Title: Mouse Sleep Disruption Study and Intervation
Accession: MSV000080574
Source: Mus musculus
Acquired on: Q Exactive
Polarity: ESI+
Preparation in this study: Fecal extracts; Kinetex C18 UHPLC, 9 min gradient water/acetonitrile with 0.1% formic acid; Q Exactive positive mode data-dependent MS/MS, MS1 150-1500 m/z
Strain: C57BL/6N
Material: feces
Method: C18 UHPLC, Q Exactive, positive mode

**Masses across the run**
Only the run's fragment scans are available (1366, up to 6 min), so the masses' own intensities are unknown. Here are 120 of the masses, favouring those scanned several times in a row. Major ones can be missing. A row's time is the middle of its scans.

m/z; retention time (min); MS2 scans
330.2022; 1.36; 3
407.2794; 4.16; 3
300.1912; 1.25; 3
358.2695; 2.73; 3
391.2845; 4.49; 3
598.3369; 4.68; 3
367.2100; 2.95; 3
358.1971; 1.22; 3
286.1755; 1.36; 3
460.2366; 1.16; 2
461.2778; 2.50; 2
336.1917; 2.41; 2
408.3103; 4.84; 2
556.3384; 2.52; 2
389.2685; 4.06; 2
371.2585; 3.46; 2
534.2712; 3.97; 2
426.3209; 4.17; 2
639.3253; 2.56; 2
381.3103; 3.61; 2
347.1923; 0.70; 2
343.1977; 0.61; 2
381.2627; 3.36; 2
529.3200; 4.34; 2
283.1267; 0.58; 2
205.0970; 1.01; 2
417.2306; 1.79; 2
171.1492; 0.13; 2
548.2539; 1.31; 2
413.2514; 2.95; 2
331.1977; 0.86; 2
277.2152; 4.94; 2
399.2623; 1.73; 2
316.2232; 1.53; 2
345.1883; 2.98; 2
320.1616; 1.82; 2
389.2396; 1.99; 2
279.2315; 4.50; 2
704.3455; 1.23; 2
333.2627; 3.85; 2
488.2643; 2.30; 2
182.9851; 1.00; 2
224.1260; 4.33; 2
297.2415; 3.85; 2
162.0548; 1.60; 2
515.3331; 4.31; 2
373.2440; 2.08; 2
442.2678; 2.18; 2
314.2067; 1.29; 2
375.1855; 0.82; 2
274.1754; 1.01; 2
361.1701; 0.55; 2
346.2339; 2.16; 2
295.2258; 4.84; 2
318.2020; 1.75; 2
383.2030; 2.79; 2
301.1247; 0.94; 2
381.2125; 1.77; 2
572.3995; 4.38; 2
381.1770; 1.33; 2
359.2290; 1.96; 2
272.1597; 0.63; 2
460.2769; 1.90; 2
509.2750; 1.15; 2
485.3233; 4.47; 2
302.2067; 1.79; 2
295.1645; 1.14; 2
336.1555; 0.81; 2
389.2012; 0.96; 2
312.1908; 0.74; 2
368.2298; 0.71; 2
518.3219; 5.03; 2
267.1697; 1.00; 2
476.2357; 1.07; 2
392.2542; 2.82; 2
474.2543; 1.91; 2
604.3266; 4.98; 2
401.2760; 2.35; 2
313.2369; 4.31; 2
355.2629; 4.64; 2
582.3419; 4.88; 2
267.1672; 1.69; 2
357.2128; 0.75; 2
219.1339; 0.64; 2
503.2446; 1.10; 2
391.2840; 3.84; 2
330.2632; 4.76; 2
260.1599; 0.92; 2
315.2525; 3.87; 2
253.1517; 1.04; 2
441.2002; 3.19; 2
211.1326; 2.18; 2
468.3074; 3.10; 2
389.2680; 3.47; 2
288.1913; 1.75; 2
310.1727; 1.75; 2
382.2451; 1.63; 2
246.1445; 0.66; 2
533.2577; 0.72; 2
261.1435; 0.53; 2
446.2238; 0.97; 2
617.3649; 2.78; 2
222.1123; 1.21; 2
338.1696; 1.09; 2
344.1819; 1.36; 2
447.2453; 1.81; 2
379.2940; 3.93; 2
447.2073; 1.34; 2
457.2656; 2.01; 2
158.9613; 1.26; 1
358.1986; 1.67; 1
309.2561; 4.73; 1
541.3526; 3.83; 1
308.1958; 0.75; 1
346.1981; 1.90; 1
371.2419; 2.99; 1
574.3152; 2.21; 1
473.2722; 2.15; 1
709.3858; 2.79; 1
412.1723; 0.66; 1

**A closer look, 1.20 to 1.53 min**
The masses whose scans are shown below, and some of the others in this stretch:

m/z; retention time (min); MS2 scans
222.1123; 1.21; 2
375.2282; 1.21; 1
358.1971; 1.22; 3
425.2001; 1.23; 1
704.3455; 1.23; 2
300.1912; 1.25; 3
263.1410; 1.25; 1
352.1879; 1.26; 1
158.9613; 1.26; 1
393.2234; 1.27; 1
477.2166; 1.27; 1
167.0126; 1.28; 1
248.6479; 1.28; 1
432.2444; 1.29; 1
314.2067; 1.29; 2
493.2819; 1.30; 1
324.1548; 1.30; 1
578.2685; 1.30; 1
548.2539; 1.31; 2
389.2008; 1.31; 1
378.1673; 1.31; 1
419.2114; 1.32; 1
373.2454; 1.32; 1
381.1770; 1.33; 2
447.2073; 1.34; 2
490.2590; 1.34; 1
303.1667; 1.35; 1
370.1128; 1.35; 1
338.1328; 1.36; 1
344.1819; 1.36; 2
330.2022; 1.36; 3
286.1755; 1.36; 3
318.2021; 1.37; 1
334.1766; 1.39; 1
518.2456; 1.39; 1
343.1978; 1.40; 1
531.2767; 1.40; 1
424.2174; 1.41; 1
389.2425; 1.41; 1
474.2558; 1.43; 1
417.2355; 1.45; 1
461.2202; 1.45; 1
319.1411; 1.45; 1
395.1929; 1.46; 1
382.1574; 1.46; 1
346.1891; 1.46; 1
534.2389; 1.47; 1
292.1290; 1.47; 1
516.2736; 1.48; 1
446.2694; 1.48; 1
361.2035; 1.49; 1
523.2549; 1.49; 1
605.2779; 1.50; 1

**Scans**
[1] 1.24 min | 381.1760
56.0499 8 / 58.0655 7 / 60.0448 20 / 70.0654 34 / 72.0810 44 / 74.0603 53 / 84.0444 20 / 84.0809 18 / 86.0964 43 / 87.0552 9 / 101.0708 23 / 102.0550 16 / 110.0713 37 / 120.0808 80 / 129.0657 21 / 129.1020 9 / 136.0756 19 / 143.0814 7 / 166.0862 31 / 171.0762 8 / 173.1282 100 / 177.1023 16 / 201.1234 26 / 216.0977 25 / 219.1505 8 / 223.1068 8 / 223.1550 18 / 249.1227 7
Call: [M+H]+ of C17H24N4O6; a weak lead is Asn-Thr-Phe, CC(O)C(NC(=O)C(N)CC(N)=O)C(=O)NC(Cc1ccccc1)C(=O)O or something close to it. A better scan would help confirm this. Estimated probability 0.64.
Assigned peaks:
  m/z 56.0499 C3H6N+
  m/z 58.0655 C3H8N+
  m/z 60.0448 C2H6NO+
  m/z 70.0654 C4H8N+
  m/z 72.0810 C4H10N+
  m/z 74.0603 C3H8NO+
  m/z 84.0444 C4H6NO+
  m/z 84.0809 C5H10N+
  m/z 86.0964 C5H12N+
  m/z 87.0552 C3H7N2O+
  m/z 101.0708 C4H9N2O+
  m/z 102.0550 C4H8NO2+
  m/z 110.0713 C5H8N3+
  m/z 129.0657 C5H9N2O2+
  m/z 129.1020 C6H13N2O+
  m/z 136.0756 C8H10NO+
  m/z 143.0814 C6H11N2O2+
  m/z 166.0862 C9H12NO2+
  m/z 171.0762 C7H11N2O3+
  m/z 173.1282 C8H17N2O2+
  m/z 177.1023 C10H13N2O+
  m/z 201.1234 C9H17N2O3+
  m/z 216.0977 C8H14N3O4+
  m/z 223.1068 C11H15N2O3+
  m/z 249.1227 C13H17N2O3+

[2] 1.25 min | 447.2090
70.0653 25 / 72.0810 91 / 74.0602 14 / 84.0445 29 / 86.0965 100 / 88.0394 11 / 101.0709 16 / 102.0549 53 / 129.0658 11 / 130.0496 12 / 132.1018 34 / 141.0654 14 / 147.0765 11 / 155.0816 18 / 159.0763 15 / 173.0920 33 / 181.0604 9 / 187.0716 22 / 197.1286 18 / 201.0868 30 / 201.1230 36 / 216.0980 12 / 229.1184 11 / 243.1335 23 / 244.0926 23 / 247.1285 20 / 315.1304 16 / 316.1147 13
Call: Ion C18H31N4O9+, likely [M+H]+ of C18H30N4O9; structure open. Estimated probability 0.77.
Assigned peaks:
  m/z 70.0653 C4H8N+
  m/z 72.0810 C4H10N+
  m/z 74.0602 C3H8NO+
  m/z 84.0445 C4H6NO+
  m/z 86.0965 C5H12N+
  m/z 88.0394 C3H6NO2+
  m/z 101.0709 C4H9N2O+
  m/z 102.0549 C4H8NO2+
  m/z 129.0658 C5H9N2O2+
  m/z 130.0496 C5H8NO3+
  m/z 132.1018 C6H14NO2+
  m/z 141.0654 C6H9N2O2+
  m/z 147.0765 C5H11N2O3+
  m/z 155.0816 C7H11N2O2+
  m/z 159.0763 C6H11N2O3+
  m/z 173.0920 C7H13N2O3+
  m/z 181.0604 C8H9N2O3+
  m/z 187.0716 C7H11N2O4+
  m/z 197.1286 C10H17N2O2+
  m/z 201.0868 C8H13N2O4+
  m/z 201.1230 C9H17N2O3+
  m/z 216.0980 C8H14N3O4+
  m/z 229.1184 C10H17N2O4+
  m/z 243.1335 C11H19N2O4+
  m/z 244.0926 C9H14N3O5+
  m/z 247.1285 C10H19N2O5+
  m/z 315.1304 C12H19N4O6+
  m/z 316.1147 C12H18N3O7+

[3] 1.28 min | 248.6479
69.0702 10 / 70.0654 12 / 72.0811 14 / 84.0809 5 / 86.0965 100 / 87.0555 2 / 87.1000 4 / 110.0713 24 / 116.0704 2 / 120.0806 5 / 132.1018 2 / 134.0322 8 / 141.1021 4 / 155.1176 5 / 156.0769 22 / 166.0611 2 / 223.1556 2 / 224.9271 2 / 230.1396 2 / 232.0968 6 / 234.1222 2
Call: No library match. Formula: undetermined.

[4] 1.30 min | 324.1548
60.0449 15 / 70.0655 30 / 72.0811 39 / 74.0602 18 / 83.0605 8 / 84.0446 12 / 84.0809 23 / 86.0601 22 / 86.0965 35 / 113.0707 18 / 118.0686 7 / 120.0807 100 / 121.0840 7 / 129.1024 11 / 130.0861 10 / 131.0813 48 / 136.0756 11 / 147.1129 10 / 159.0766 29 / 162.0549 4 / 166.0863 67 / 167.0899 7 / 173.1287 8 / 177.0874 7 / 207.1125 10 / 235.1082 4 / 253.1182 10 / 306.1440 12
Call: Likely Ala-Ser-Phe, CC(N)C(=O)NC(CO)C(=O)NC(Cc1ccccc1)C(=O)O or a close isomer (C15H21N3O5, [M+H]+). Estimated probability 0.75. Likely class: Polypeptides.
Assigned peaks:
  m/z 60.0449 C2H6NO+
  m/z 70.0655 C4H8N+
  m/z 72.0811 C4H10N+
  m/z 74.0602 C3H8NO+
  m/z 83.0605 C4H7N2+
  m/z 84.0446 C4H6NO+
  m/z 84.0809 C5H10N+
  m/z 86.0601 C4H8NO+
  m/z 86.0965 C5H12N+
  m/z 113.0707 C5H9N2O+
  m/z 129.1024 C6H13N2O+
  m/z 130.0861 C6H12NO2+
  m/z 131.0813 C5H11N2O2+
  m/z 136.0756 C8H10NO+
  m/z 147.1129 C6H15N2O2+
  m/z 159.0766 C6H11N2O3+
  m/z 162.0549 C9H8NO2+
  m/z 166.0863 C9H12NO2+
  m/z 173.1287 C8H17N2O2+
  m/z 177.0874 C6H13N2O4+
  m/z 207.1125 C11H15N2O2+
  m/z 253.1182 C12H17N2O4+
  m/z 306.1440 C15H20N3O4+

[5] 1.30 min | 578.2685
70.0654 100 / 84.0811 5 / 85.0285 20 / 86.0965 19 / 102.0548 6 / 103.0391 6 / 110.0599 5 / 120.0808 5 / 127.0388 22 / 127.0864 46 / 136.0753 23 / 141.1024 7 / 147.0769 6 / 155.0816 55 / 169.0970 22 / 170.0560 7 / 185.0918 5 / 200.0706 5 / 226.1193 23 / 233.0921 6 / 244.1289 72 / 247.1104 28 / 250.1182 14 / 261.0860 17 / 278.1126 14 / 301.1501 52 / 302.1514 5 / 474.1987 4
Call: Ion formula probably C23H40N5O12+. Another ion of the same compound would help confirm this. Estimated probability 0.59.
Assigned peaks:
  m/z 70.0654 C4H8N+
  m/z 84.0811 C5H10N+
  m/z 85.0285 C4H5O2+
  m/z 86.0965 C5H12N+
  m/z 102.0548 C4H8NO2+
  m/z 103.0391 C4H7O3+
  m/z 110.0599 C6H8NO+
  m/z 127.0388 C6H7O3+
  m/z 127.0864 C6H11N2O+
  m/z 136.0753 C8H10NO+
  m/z 141.1024 C7H13N2O+
  m/z 147.0769 C5H11N2O3+
  m/z 155.0816 C7H11N2O2+
  m/z 169.0970 C8H13N2O2+
  m/z 170.0560 C6H8N3O3+
  m/z 185.0918 C8H13N2O3+
  m/z 200.0706 C12H10NO2+
  m/z 226.1193 C10H16N3O3+
  m/z 233.0921 C12H13N2O3+
  m/z 244.1289 C10H18N3O4+
  m/z 250.1182 C12H16N3O3+
  m/z 261.0860 C13H13N2O4+
  m/z 278.1126 C13H16N3O4+

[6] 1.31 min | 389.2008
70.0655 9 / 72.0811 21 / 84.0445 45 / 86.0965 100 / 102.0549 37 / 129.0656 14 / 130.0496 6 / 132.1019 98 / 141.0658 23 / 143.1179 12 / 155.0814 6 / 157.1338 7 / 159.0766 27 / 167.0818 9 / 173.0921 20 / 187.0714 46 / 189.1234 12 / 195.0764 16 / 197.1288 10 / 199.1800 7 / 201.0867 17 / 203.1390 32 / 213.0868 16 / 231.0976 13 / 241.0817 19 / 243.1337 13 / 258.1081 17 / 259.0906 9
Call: Ion C16H29N4O7+, likely [M+H]+ of C16H28N4O7; structure open. A better scan would help confirm this. Estimated probability 0.73.
Assigned peaks:
  m/z 70.0655 C4H8N+
  m/z 72.0811 C4H10N+
  m/z 84.0445 C4H6NO+
  m/z 86.0965 C5H12N+
  m/z 102.0549 C4H8NO2+
  m/z 129.0656 C5H9N2O2+
  m/z 130.0496 C5H8NO3+
  m/z 132.1019 C6H14NO2+
  m/z 141.0658 C6H9N2O2+
  m/z 143.1179 C7H15N2O+
  m/z 155.0814 C7H11N2O2+
  m/z 157.1338 C8H17N2O+
  m/z 159.0766 C6H11N2O3+
  m/z 167.0818 C8H11N2O2+
  m/z 173.0921 C7H13N2O3+
  m/z 187.0714 C7H11N2O4+
  m/z 189.1234 C8H17N2O3+
  m/z 195.0764 C9H11N2O3+
  m/z 197.1288 C10H17N2O2+
  m/z 199.1800 C11H23N2O+
  m/z 201.0867 C8H13N2O4+
  m/z 203.1390 C9H19N2O3+
  m/z 213.0868 C9H13N2O4+
  m/z 231.0976 C9H15N2O5+
  m/z 241.0817 C10H13N2O5+
  m/z 243.1337 C11H19N2O4+
  m/z 258.1081 C10H16N3O5+

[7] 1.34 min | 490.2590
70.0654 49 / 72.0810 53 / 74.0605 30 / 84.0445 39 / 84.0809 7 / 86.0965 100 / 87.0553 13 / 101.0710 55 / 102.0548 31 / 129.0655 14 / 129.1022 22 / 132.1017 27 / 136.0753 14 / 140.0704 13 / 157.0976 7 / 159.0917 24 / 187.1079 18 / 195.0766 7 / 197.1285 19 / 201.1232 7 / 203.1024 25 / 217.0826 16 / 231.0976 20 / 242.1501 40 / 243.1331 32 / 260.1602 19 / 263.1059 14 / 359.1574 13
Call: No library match. Formula: undetermined. Low-mass fragments fit 159.0917 C10H11N2+, 129.1022 C6H13N2O+, 129.0655 C5H9N2O2+, 102.0548 C4H8NO2+, 101.0710 C4H9N2O+, 87.0553 C3H7N2O+, 86.0965 C5H12N+, 84.0809 C5H10N+, 84.0445 C4H6NO+, 74.0605 C3H8NO+, 72.0810 C4H10N+, 70.0654 C4H8N+. Often a marker: 159.0917 (tryptophan immonium), 86.0965 (leucine or isoleucine immonium), 84.0445 (glutamate or glutamine fragment); isomers are possible.

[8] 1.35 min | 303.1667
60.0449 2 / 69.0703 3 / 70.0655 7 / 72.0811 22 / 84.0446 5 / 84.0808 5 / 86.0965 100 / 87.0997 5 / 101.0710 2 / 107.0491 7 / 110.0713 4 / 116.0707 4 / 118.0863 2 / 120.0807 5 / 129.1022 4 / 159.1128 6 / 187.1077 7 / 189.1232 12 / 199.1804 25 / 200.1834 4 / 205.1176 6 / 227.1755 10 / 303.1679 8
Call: Ion C15H24N2NaO3+, likely [M+Na]+ of C15H24N2O3; structure open. Another ion of the same compound would help confirm this. Estimated probability 0.83.
Assigned peaks:
  m/z 70.0655 C4H8N+
  m/z 72.0811 C4H10N+
  m/z 84.0446 C4H6NO+
  m/z 84.0808 C5H10N+
  m/z 86.0965 C5H12N+
  m/z 107.0491 C7H7O+
  m/z 159.1128 C7H15N2O2+
  m/z 187.1077 C8H15N2O3+
  m/z 189.1232 C8H17N2O3+
  m/z 199.1804 C11H23N2O+
  m/z 227.1755 C12H23N2O2+
  m/z 303.1679 C15H24N2NaO3+ precursor

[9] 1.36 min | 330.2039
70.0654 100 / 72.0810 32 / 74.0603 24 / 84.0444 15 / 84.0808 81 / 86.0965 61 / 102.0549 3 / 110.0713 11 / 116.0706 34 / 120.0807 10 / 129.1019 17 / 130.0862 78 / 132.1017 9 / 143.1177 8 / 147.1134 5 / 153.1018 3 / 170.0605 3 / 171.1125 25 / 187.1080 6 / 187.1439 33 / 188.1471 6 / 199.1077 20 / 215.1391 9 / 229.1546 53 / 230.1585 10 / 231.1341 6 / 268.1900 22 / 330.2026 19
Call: Ion C15H28N3O5+, likely [M+H]+ of C15H27N3O5; structure open. Estimated probability 0.87.
Assigned peaks:
  m/z 70.0654 C4H8N+
  m/z 72.0810 C4H10N+
  m/z 74.0603 C3H8NO+
  m/z 84.0444 C4H6NO+
  m/z 84.0808 C5H10N+
  m/z 86.0965 C5H12N+
  m/z 110.0713 C5H8N3+
  m/z 116.0706 C5H10NO2+
  m/z 129.1019 C6H13N2O+
  m/z 130.0862 C6H12NO2+
  m/z 132.1017 C6H14NO2+
  m/z 143.1177 C7H15N2O+
  m/z 147.1134 C6H15N2O2+
  m/z 171.1125 C8H15N2O2+
  m/z 187.1080 C8H15N2O3+
  m/z 187.1439 C9H19N2O2+
  m/z 199.1077 C9H15N2O3+
  m/z 215.1391 C10H19N2O3+
  m/z 229.1546 C11H21N2O3+
  m/z 231.1341 C10H19N2O4+
  m/z 330.2026 C15H28N3O5+ precursor

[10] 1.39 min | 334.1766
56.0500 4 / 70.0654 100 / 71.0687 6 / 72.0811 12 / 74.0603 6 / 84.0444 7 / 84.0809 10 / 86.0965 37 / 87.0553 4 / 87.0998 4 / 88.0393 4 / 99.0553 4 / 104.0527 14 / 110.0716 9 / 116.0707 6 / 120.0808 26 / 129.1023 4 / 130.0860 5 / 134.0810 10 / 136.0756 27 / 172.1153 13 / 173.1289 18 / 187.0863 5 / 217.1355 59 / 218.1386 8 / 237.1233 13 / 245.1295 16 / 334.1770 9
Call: Ion formula probably C17H24N3O4+. Estimated probability 0.64.
Assigned peaks:
  m/z 56.0500 C3H6N+
  m/z 70.0654 C4H8N+
  m/z 72.0811 C4H10N+
  m/z 74.0603 C3H8NO+
  m/z 84.0444 C4H6NO+
  m/z 84.0809 C5H10N+
  m/z 86.0965 C5H12N+
  m/z 110.0716 C5H8N3+
  m/z 116.0707 C5H10NO2+
  m/z 129.1023 C6H13N2O+
  m/z 130.0860 C6H12NO2+
  m/z 134.0810 C5H12NO3+
  m/z 136.0756 C8H10NO+
  m/z 173.1289 C8H17N2O2+
  m/z 187.0863 C11H11N2O+
  m/z 237.1233 C12H17N2O3+
  m/z 245.1295 C14H17N2O2+
  m/z 334.1770 C17H24N3O4+ precursor

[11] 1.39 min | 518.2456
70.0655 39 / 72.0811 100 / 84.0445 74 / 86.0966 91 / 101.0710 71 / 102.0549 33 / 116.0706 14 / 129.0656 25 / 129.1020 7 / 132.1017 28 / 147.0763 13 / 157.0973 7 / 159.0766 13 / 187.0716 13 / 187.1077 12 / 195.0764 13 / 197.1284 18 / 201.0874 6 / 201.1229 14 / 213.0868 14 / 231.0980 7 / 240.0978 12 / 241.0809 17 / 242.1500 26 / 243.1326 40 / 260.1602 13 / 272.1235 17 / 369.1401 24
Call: Ion C21H36N5O10+, likely [M+H]+ of C21H35N5O10; structure open. Estimated probability 0.72.
Assigned peaks:
  m/z 70.0655 C4H8N+
  m/z 72.0811 C4H10N+
  m/z 84.0445 C4H6NO+
  m/z 86.0966 C5H12N+
  m/z 101.0710 C4H9N2O+
  m/z 102.0549 C4H8NO2+
  m/z 116.0706 C5H10NO2+
  m/z 129.0656 C5H9N2O2+
  m/z 129.1020 C6H13N2O+
  m/z 132.1017 C6H14NO2+
  m/z 147.0763 C5H11N2O3+
  m/z 157.0973 C7H13N2O2+
  m/z 159.0766 C6H11N2O3+
  m/z 187.0716 C7H11N2O4+
  m/z 187.1077 C8H15N2O3+
  m/z 195.0764 C9H11N2O3+
  m/z 197.1284 C10H17N2O2+
  m/z 201.0874 C8H13N2O4+
  m/z 201.1229 C9H17N2O3+
  m/z 213.0868 C9H13N2O4+
  m/z 231.0980 C9H15N2O5+
  m/z 240.0978 C10H14N3O4+
  m/z 241.0809 C10H13N2O5+
  m/z 242.1500 C11H20N3O3+
  m/z 260.1602 C11H22N3O4+
  m/z 272.1235 C11H18N3O5+
  m/z 369.1401 C15H21N4O7+

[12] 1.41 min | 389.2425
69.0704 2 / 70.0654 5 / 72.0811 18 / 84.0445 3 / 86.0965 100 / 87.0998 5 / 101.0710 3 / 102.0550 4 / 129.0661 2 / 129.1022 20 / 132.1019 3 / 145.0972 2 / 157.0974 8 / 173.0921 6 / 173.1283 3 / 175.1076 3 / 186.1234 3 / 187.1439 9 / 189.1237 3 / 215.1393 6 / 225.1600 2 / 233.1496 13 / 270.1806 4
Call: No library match. Ranked ion formulas (unconfirmed): C22H33N2O4+, score 0.45. Low-mass fragments fit 86.0965 C5H12N+, 72.0811 C4H10N+. Often a marker: 86.0965 (leucine or isoleucine immonium); isomers are possible.

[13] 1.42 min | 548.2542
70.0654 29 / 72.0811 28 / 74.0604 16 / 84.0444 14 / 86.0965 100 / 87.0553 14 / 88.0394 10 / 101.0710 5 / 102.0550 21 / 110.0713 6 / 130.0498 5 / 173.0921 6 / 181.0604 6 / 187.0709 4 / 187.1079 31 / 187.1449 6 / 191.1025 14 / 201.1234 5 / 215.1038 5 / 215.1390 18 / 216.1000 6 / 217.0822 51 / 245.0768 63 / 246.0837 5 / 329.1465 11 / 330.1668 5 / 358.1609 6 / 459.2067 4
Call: Ion C22H38N5O11+, likely [M+H]+ of C22H37N5O11; structure open. Estimated probability 0.76.
Assigned peaks:
  m/z 70.0654 C4H8N+
  m/z 72.0811 C4H10N+
  m/z 74.0604 C3H8NO+
  m/z 84.0444 C4H6NO+
  m/z 86.0965 C5H12N+
  m/z 87.0553 C3H7N2O+
  m/z 88.0394 C3H6NO2+
  m/z 101.0710 C4H9N2O+
  m/z 102.0550 C4H8NO2+
  m/z 110.0713 C5H8N3+
  m/z 130.0498 C5H8NO3+
  m/z 173.0921 C7H13N2O3+
  m/z 181.0604 C8H9N2O3+
  m/z 187.0709 C7H11N2O4+
  m/z 187.1079 C8H15N2O3+
  m/z 187.1449 C9H19N2O2+
  m/z 191.1025 C7H15N2O4+
  m/z 201.1234 C9H17N2O3+
  m/z 215.1390 C10H19N2O3+
  m/z 217.0822 C8H13N2O5+
  m/z 245.0768 C9H13N2O6+
  m/z 246.0837 C7H12N5O5+
  m/z 329.1465 C13H21N4O6+
  m/z 330.1668 C14H24N3O6+
  m/z 358.1609 C15H24N3O7+
  m/z 459.2067 C19H31N4O9+

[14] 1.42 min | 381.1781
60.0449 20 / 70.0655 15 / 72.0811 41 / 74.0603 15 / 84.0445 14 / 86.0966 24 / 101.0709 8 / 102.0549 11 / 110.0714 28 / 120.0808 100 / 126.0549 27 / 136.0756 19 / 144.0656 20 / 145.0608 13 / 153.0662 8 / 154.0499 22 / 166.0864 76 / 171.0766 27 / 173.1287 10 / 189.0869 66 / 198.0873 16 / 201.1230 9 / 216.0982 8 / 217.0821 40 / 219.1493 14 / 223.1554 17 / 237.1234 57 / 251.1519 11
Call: [M+H]+ of C17H24N4O6; a weak lead is Asn-Thr-Phe, CC(O)C(NC(=O)C(N)CC(N)=O)C(=O)NC(Cc1ccccc1)C(=O)O or something close to it. A better scan would help confirm this. Estimated probability 0.51.
Assigned peaks:
  m/z 60.0449 C2H6NO+
  m/z 70.0655 C4H8N+
  m/z 72.0811 C4H10N+
  m/z 74.0603 C3H8NO+
  m/z 84.0445 C4H6NO+
  m/z 86.0966 C5H12N+
  m/z 101.0709 C4H9N2O+
  m/z 102.0549 C4H8NO2+
  m/z 110.0714 C5H8N3+
  m/z 126.0549 C6H8NO2+
  m/z 136.0756 C8H10NO+
  m/z 144.0656 C6H10NO3+
  m/z 145.0608 C5H9N2O3+
  m/z 153.0662 C7H9N2O2+
  m/z 154.0499 C7H8NO3+
  m/z 166.0864 C9H12NO2+
  m/z 171.0766 C7H11N2O3+
  m/z 173.1287 C8H17N2O2+
  m/z 189.0869 C7H13N2O4+
  m/z 198.0873 C8H12N3O3+
  m/z 201.1230 C9H17N2O3+
  m/z 216.0982 C8H14N3O4+
  m/z 217.0821 C8H13N2O5+
  m/z 219.1493 C13H19N2O+
  m/z 223.1554 C11H19N4O+
  m/z 237.1234 C12H17N2O3+
  m/z 251.1519 C14H21NO3+•

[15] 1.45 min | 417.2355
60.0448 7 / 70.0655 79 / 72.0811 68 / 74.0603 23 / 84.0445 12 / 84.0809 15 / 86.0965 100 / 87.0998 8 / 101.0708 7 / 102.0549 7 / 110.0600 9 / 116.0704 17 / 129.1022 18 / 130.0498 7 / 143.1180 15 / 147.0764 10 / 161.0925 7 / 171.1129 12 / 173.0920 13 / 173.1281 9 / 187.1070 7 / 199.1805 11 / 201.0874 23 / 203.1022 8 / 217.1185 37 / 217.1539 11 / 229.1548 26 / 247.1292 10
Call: Ion C18H33N4O7+, likely [M+H]+ of C18H32N4O7; structure open. Estimated probability 0.89.
Assigned peaks:
  m/z 60.0448 C2H6NO+
  m/z 70.0655 C4H8N+
  m/z 72.0811 C4H10N+
  m/z 74.0603 C3H8NO+
  m/z 84.0445 C4H6NO+
  m/z 84.0809 C5H10N+
  m/z 86.0965 C5H12N+
  m/z 101.0708 C4H9N2O+
  m/z 102.0549 C4H8NO2+
  m/z 110.0600 C6H8NO+
  m/z 116.0704 C5H10NO2+
  m/z 129.1022 C6H13N2O+
  m/z 130.0498 C5H8NO3+
  m/z 143.1180 C7H15N2O+
  m/z 147.0764 C5H11N2O3+
  m/z 161.0925 C6H13N2O3+
  m/z 171.1129 C8H15N2O2+
  m/z 173.0920 C7H13N2O3+
  m/z 173.1281 C8H17N2O2+
  m/z 187.1070 C8H15N2O3+
  m/z 199.1805 C11H23N2O+
  m/z 201.0874 C8H13N2O4+
  m/z 203.1022 C8H15N2O4+
  m/z 217.1185 C9H17N2O4+
  m/z 217.1539 C10H21N2O3+
  m/z 229.1548 C11H21N2O3+
  m/z 247.1292 C10H19N2O5+

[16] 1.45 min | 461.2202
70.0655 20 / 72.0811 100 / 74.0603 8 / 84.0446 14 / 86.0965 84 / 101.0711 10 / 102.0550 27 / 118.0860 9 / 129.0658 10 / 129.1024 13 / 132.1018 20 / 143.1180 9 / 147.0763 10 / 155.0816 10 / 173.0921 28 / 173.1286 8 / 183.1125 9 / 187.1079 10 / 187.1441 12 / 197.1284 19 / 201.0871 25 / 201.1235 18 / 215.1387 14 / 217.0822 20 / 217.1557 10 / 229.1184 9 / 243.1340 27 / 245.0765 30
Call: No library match. Formula: undetermined. Low-mass fragments fit 155.0816 C7H11N2O2+, 147.0763 C5H11N2O3+, 143.1180 C7H15N2O+, 129.1024 C6H13N2O+, 129.0658 C5H9N2O2+, 118.0860 C5H12NO2+, 102.0550 C4H8NO2+, 101.0711 C4H9N2O+, 86.0965 C5H12N+, 84.0446 C4H6NO+, 74.0603 C3H8NO+, 72.0811 C4H10N+, 70.0655 C4H8N+. Often a marker: 86.0965 (leucine or isoleucine immonium), 70.0655 (proline immonium); isomers are possible.

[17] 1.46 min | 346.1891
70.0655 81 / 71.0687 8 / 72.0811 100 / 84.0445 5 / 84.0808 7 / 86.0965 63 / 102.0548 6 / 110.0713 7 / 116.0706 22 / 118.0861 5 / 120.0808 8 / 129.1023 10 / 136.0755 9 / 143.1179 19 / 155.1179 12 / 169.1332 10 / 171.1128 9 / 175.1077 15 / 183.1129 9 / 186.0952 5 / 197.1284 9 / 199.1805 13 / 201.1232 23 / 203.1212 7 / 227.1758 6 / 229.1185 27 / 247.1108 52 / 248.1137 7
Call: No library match. Formula: undetermined. Low-mass fragments fit 155.1179 C8H15N2O+, 143.1179 C7H15N2O+, 129.1023 C6H13N2O+, 118.0861 C5H12NO2+, 116.0706 C5H10NO2+, 102.0548 C4H8NO2+, 86.0965 C5H12N+, 84.0808 C5H10N+, 84.0445 C4H6NO+, 72.0811 C4H10N+, 70.0655 C4H8N+. Often a marker: 86.0965 (leucine or isoleucine immonium), 70.0655 (proline immonium); isomers are possible.

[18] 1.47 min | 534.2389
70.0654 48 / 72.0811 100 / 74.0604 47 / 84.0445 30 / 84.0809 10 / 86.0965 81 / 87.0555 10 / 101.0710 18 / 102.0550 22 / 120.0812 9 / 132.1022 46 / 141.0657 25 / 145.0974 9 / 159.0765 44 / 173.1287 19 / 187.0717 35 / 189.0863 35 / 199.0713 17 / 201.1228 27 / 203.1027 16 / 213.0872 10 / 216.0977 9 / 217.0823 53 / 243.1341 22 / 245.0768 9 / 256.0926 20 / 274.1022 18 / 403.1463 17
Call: Ion C21H36N5O11+, likely [M+H]+ of C21H35N5O11; structure open. A better scan would help confirm this. Estimated probability 0.81.
Assigned peaks:
  m/z 70.0654 C4H8N+
  m/z 72.0811 C4H10N+
  m/z 74.0604 C3H8NO+
  m/z 84.0445 C4H6NO+
  m/z 84.0809 C5H10N+
  m/z 86.0965 C5H12N+
  m/z 87.0555 C3H7N2O+
  m/z 101.0710 C4H9N2O+
  m/z 102.0550 C4H8NO2+
  m/z 132.1022 C6H14NO2+
  m/z 141.0657 C6H9N2O2+
  m/z 145.0974 C6H13N2O2+
  m/z 159.0765 C6H11N2O3+
  m/z 173.1287 C8H17N2O2+
  m/z 187.0717 C7H11N2O4+
  m/z 189.0863 C7H13N2O4+
  m/z 199.0713 C8H11N2O4+
  m/z 201.1228 C9H17N2O3+
  m/z 203.1027 C8H15N2O4+
  m/z 213.0872 C9H13N2O4+
  m/z 216.0977 C8H14N3O4+
  m/z 217.0823 C8H13N2O5+
  m/z 243.1341 C11H19N2O4+
  m/z 245.0768 C9H13N2O6+
  m/z 256.0926 C10H14N3O5+
  m/z 274.1022 C10H16N3O6+
  m/z 403.1463 C15H23N4O9+

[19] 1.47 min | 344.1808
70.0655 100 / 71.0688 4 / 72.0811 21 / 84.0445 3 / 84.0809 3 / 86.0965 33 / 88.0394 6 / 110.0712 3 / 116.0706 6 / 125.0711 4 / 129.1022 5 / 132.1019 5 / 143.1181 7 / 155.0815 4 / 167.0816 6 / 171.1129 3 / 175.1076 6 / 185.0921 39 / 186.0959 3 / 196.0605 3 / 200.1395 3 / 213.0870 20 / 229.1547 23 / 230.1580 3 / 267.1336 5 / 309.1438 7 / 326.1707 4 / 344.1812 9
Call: [M+H]+ of C15H25N3O6; a weak lead is Asp-Pro-Ile, CCC(C)C(NC(=O)C1CCCN1C(=O)C(N)CC(=O)O)C(=O)O or something close to it. Estimated probability 0.52.
Assigned peaks:
  m/z 70.0655 C4H8N+
  m/z 72.0811 C4H10N+
  m/z 86.0965 C5H12N+
  m/z 88.0394 C3H6NO2+
  m/z 116.0706 C5H10NO2+
  m/z 125.0711 C6H9N2O+
  m/z 129.1022 C6H13N2O+
  m/z 132.1019 C6H14NO2+
  m/z 143.1181 C7H15N2O+
  m/z 155.0815 C7H11N2O2+
  m/z 167.0816 C8H11N2O2+
  m/z 175.1076 C7H15N2O3+
  m/z 185.0921 C8H13N2O3+
  m/z 213.0870 C9H13N2O4+
  m/z 229.1547 C11H21N2O3+
  m/z 267.1336 C13H19N2O4+
  m/z 309.1438 C15H21N2O5+
  m/z 326.1707 C15H24N3O5+
  m/z 344.1812 C15H26N3O6+ precursor
Structure candidates for C15H25N3O6 [M+H]+, most likely first:
  Asp-Pro-Ile, CCC(C)C(NC(=O)C1CCCN1C(=O)C(N)CC(=O)O)C(=O)O: 24%
  Asp-Pro-Leu, CC(C)CC(NC(=O)C1CCCN1C(=O)C(N)CC(=O)O)C(=O)O: 16%
  other: 60%

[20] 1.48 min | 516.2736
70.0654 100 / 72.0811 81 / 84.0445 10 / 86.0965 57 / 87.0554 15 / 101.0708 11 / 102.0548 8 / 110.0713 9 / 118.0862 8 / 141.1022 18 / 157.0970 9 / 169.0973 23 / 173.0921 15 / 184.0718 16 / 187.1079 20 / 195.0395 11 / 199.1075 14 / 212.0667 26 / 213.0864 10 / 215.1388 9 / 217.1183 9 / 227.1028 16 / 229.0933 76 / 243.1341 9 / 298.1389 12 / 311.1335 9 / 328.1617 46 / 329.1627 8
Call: Ion formula probably C21H38N7O8+. A better scan would help confirm this. Estimated probability 0.66.
Assigned peaks:
  m/z 70.0654 C4H8N+
  m/z 72.0811 C4H10N+
  m/z 84.0445 C4H6NO+
  m/z 86.0965 C5H12N+
  m/z 87.0554 C3H7N2O+
  m/z 101.0708 C4H9N2O+
  m/z 102.0548 C4H8NO2+
  m/z 110.0713 C5H8N3+
  m/z 118.0862 C5H12NO2+
  m/z 141.1022 C7H13N2O+
  m/z 157.0970 C7H13N2O2+
  m/z 169.0973 C8H13N2O2+
  m/z 173.0921 C7H13N2O3+
  m/z 184.0718 C7H10N3O3+
  m/z 187.1079 C8H15N2O3+
  m/z 195.0395 C8H7N2O4+
  m/z 199.1075 C9H15N2O3+
  m/z 213.0864 C9H13N2O4+
  m/z 215.1388 C10H19N2O3+
  m/z 229.0933 C8H13N4O4+
  m/z 298.1389 C13H20N3O5+
  m/z 328.1617 C13H22N5O5+

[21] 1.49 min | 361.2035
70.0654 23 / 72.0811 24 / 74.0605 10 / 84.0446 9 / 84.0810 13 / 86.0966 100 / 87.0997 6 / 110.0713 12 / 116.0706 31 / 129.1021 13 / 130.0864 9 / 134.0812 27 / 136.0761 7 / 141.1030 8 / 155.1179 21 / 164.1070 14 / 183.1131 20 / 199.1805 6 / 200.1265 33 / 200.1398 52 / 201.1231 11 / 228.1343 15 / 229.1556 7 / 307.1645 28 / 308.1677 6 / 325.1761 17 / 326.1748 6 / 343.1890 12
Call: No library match. Formula: undetermined. Low-mass fragments fit 164.1070 C10H14NO+, 155.1179 C8H15N2O+, 141.1030 C7H13N2O+, 136.0761 C8H10NO+, 134.0812 C5H12NO3+, 130.0864 C6H12NO2+, 116.0706 C5H10NO2+, 86.0966 C5H12N+, 84.0810 C5H10N+, 84.0446 C4H6NO+, 74.0605 C3H8NO+, 72.0811 C4H10N+, 70.0654 C4H8N+. Often a marker: 86.0966 (leucine or isoleucine immonium), 70.0654 (proline immonium); isomers are possible.

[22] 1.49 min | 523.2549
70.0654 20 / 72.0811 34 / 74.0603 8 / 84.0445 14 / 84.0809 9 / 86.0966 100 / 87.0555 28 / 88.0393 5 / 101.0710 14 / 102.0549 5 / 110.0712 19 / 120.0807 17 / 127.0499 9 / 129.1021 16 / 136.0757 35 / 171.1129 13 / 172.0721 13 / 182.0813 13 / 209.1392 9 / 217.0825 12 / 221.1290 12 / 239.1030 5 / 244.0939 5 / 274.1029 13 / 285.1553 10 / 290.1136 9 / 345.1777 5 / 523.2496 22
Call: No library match. Formula: undetermined. Low-mass fragments fit 136.0757 C8H10NO+, 127.0499 C5H7N2O2+, 101.0710 C4H9N2O+, 87.0555 C3H7N2O+, 86.0966 C5H12N+, 84.0809 C5H10N+, 84.0445 C4H6NO+, 74.0603 C3H8NO+, 72.0811 C4H10N+, 70.0654 C4H8N+. Often a marker: 136.0757 (tyrosine immonium), 86.0966 (leucine or isoleucine immonium), 70.0654 (proline immonium); isomers are possible.

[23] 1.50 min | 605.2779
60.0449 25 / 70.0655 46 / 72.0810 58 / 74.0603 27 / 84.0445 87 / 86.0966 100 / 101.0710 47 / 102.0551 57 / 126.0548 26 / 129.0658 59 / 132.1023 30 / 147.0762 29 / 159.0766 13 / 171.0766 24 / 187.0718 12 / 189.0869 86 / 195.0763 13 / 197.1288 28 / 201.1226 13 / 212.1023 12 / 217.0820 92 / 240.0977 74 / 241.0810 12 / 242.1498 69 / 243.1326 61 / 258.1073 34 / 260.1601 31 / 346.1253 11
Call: Ion C24H41N6O12+, likely [M+H]+ of C24H40N6O12; structure open. A better scan would help confirm this. Estimated probability 0.74.
Assigned peaks:
  m/z 60.0449 C2H6NO+
  m/z 70.0655 C4H8N+
  m/z 72.0810 C4H10N+
  m/z 74.0603 C3H8NO+
  m/z 84.0445 C4H6NO+
  m/z 86.0966 C5H12N+
  m/z 101.0710 C4H9N2O+
  m/z 102.0551 C4H8NO2+
  m/z 126.0548 C6H8NO2+
  m/z 129.0658 C5H9N2O2+
  m/z 132.1023 C6H14NO2+
  m/z 147.0762 C5H11N2O3+
  m/z 159.0766 C6H11N2O3+
  m/z 171.0766 C7H11N2O3+
  m/z 189.0869 C7H13N2O4+
  m/z 195.0763 C9H11N2O3+
  m/z 197.1288 C10H17N2O2+
  m/z 201.1226 C9H17N2O3+
  m/z 212.1023 C9H14N3O3+
  m/z 240.0977 C10H14N3O4+
  m/z 241.0810 C10H13N2O5+
  m/z 242.1498 C11H20N3O3+
  m/z 258.1073 C10H16N3O5+
  m/z 260.1601 C11H22N3O4+
  m/z 346.1253 C13H20N3O8+

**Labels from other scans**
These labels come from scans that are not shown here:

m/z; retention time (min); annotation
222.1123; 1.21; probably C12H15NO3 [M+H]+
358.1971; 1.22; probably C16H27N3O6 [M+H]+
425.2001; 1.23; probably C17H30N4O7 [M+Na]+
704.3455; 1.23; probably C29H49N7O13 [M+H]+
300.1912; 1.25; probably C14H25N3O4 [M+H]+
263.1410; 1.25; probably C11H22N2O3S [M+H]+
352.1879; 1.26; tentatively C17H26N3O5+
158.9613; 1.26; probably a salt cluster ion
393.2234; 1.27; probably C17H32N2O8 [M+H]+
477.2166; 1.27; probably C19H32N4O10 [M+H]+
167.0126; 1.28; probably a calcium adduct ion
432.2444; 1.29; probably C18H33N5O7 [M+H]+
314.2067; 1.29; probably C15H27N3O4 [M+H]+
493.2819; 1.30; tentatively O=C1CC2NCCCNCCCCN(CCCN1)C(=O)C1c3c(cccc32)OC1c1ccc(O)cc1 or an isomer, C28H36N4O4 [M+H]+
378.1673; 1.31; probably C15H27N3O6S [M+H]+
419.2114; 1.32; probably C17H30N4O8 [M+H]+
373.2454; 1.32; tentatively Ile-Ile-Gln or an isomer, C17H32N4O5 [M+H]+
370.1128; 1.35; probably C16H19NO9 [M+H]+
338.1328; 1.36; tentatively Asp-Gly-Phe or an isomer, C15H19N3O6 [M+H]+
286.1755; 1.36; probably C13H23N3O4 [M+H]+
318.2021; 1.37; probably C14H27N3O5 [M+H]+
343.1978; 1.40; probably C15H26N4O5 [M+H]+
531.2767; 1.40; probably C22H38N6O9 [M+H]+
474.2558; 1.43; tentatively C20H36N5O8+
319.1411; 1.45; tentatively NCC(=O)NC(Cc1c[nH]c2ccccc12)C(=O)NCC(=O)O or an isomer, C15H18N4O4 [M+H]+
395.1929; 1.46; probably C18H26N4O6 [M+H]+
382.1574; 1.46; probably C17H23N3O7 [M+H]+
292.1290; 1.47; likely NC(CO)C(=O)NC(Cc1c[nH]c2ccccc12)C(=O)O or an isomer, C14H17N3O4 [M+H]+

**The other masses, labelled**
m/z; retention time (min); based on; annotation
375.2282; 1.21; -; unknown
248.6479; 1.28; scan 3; unknown
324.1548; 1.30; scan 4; likely Ala-Ser-Phe or an isomer, C15H21N3O5 [M+H]+
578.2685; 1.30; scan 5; tentatively C23H40N5O12+
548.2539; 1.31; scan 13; probably C22H37N5O11 [M+H]+
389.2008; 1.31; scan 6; probably C16H28N4O7 [M+H]+
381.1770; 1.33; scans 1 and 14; tentatively Asn-Thr-Phe or an isomer, C17H24N4O6 [M+H]+
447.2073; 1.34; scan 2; probably C18H30N4O9 [M+H]+
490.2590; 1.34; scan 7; unknown
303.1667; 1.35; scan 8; probably C15H24N2O3 [M+Na]+
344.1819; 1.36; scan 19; tentatively Asp-Pro-Ile or an isomer, C15H25N3O6 [M+H]+
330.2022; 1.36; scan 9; probably C15H27N3O5 [M+H]+
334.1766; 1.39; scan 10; tentatively C17H24N3O4+
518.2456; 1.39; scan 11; probably C21H35N5O10 [M+H]+
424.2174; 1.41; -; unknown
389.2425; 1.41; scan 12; unknown
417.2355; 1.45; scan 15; probably C18H32N4O7 [M+H]+
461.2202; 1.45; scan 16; unknown
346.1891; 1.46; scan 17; unknown
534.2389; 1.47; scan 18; probably C21H35N5O11 [M+H]+
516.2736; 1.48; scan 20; tentatively C21H38N7O8+
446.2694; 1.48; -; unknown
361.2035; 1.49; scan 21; unknown
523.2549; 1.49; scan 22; unknown
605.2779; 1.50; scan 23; probably C24H40N6O12 [M+H]+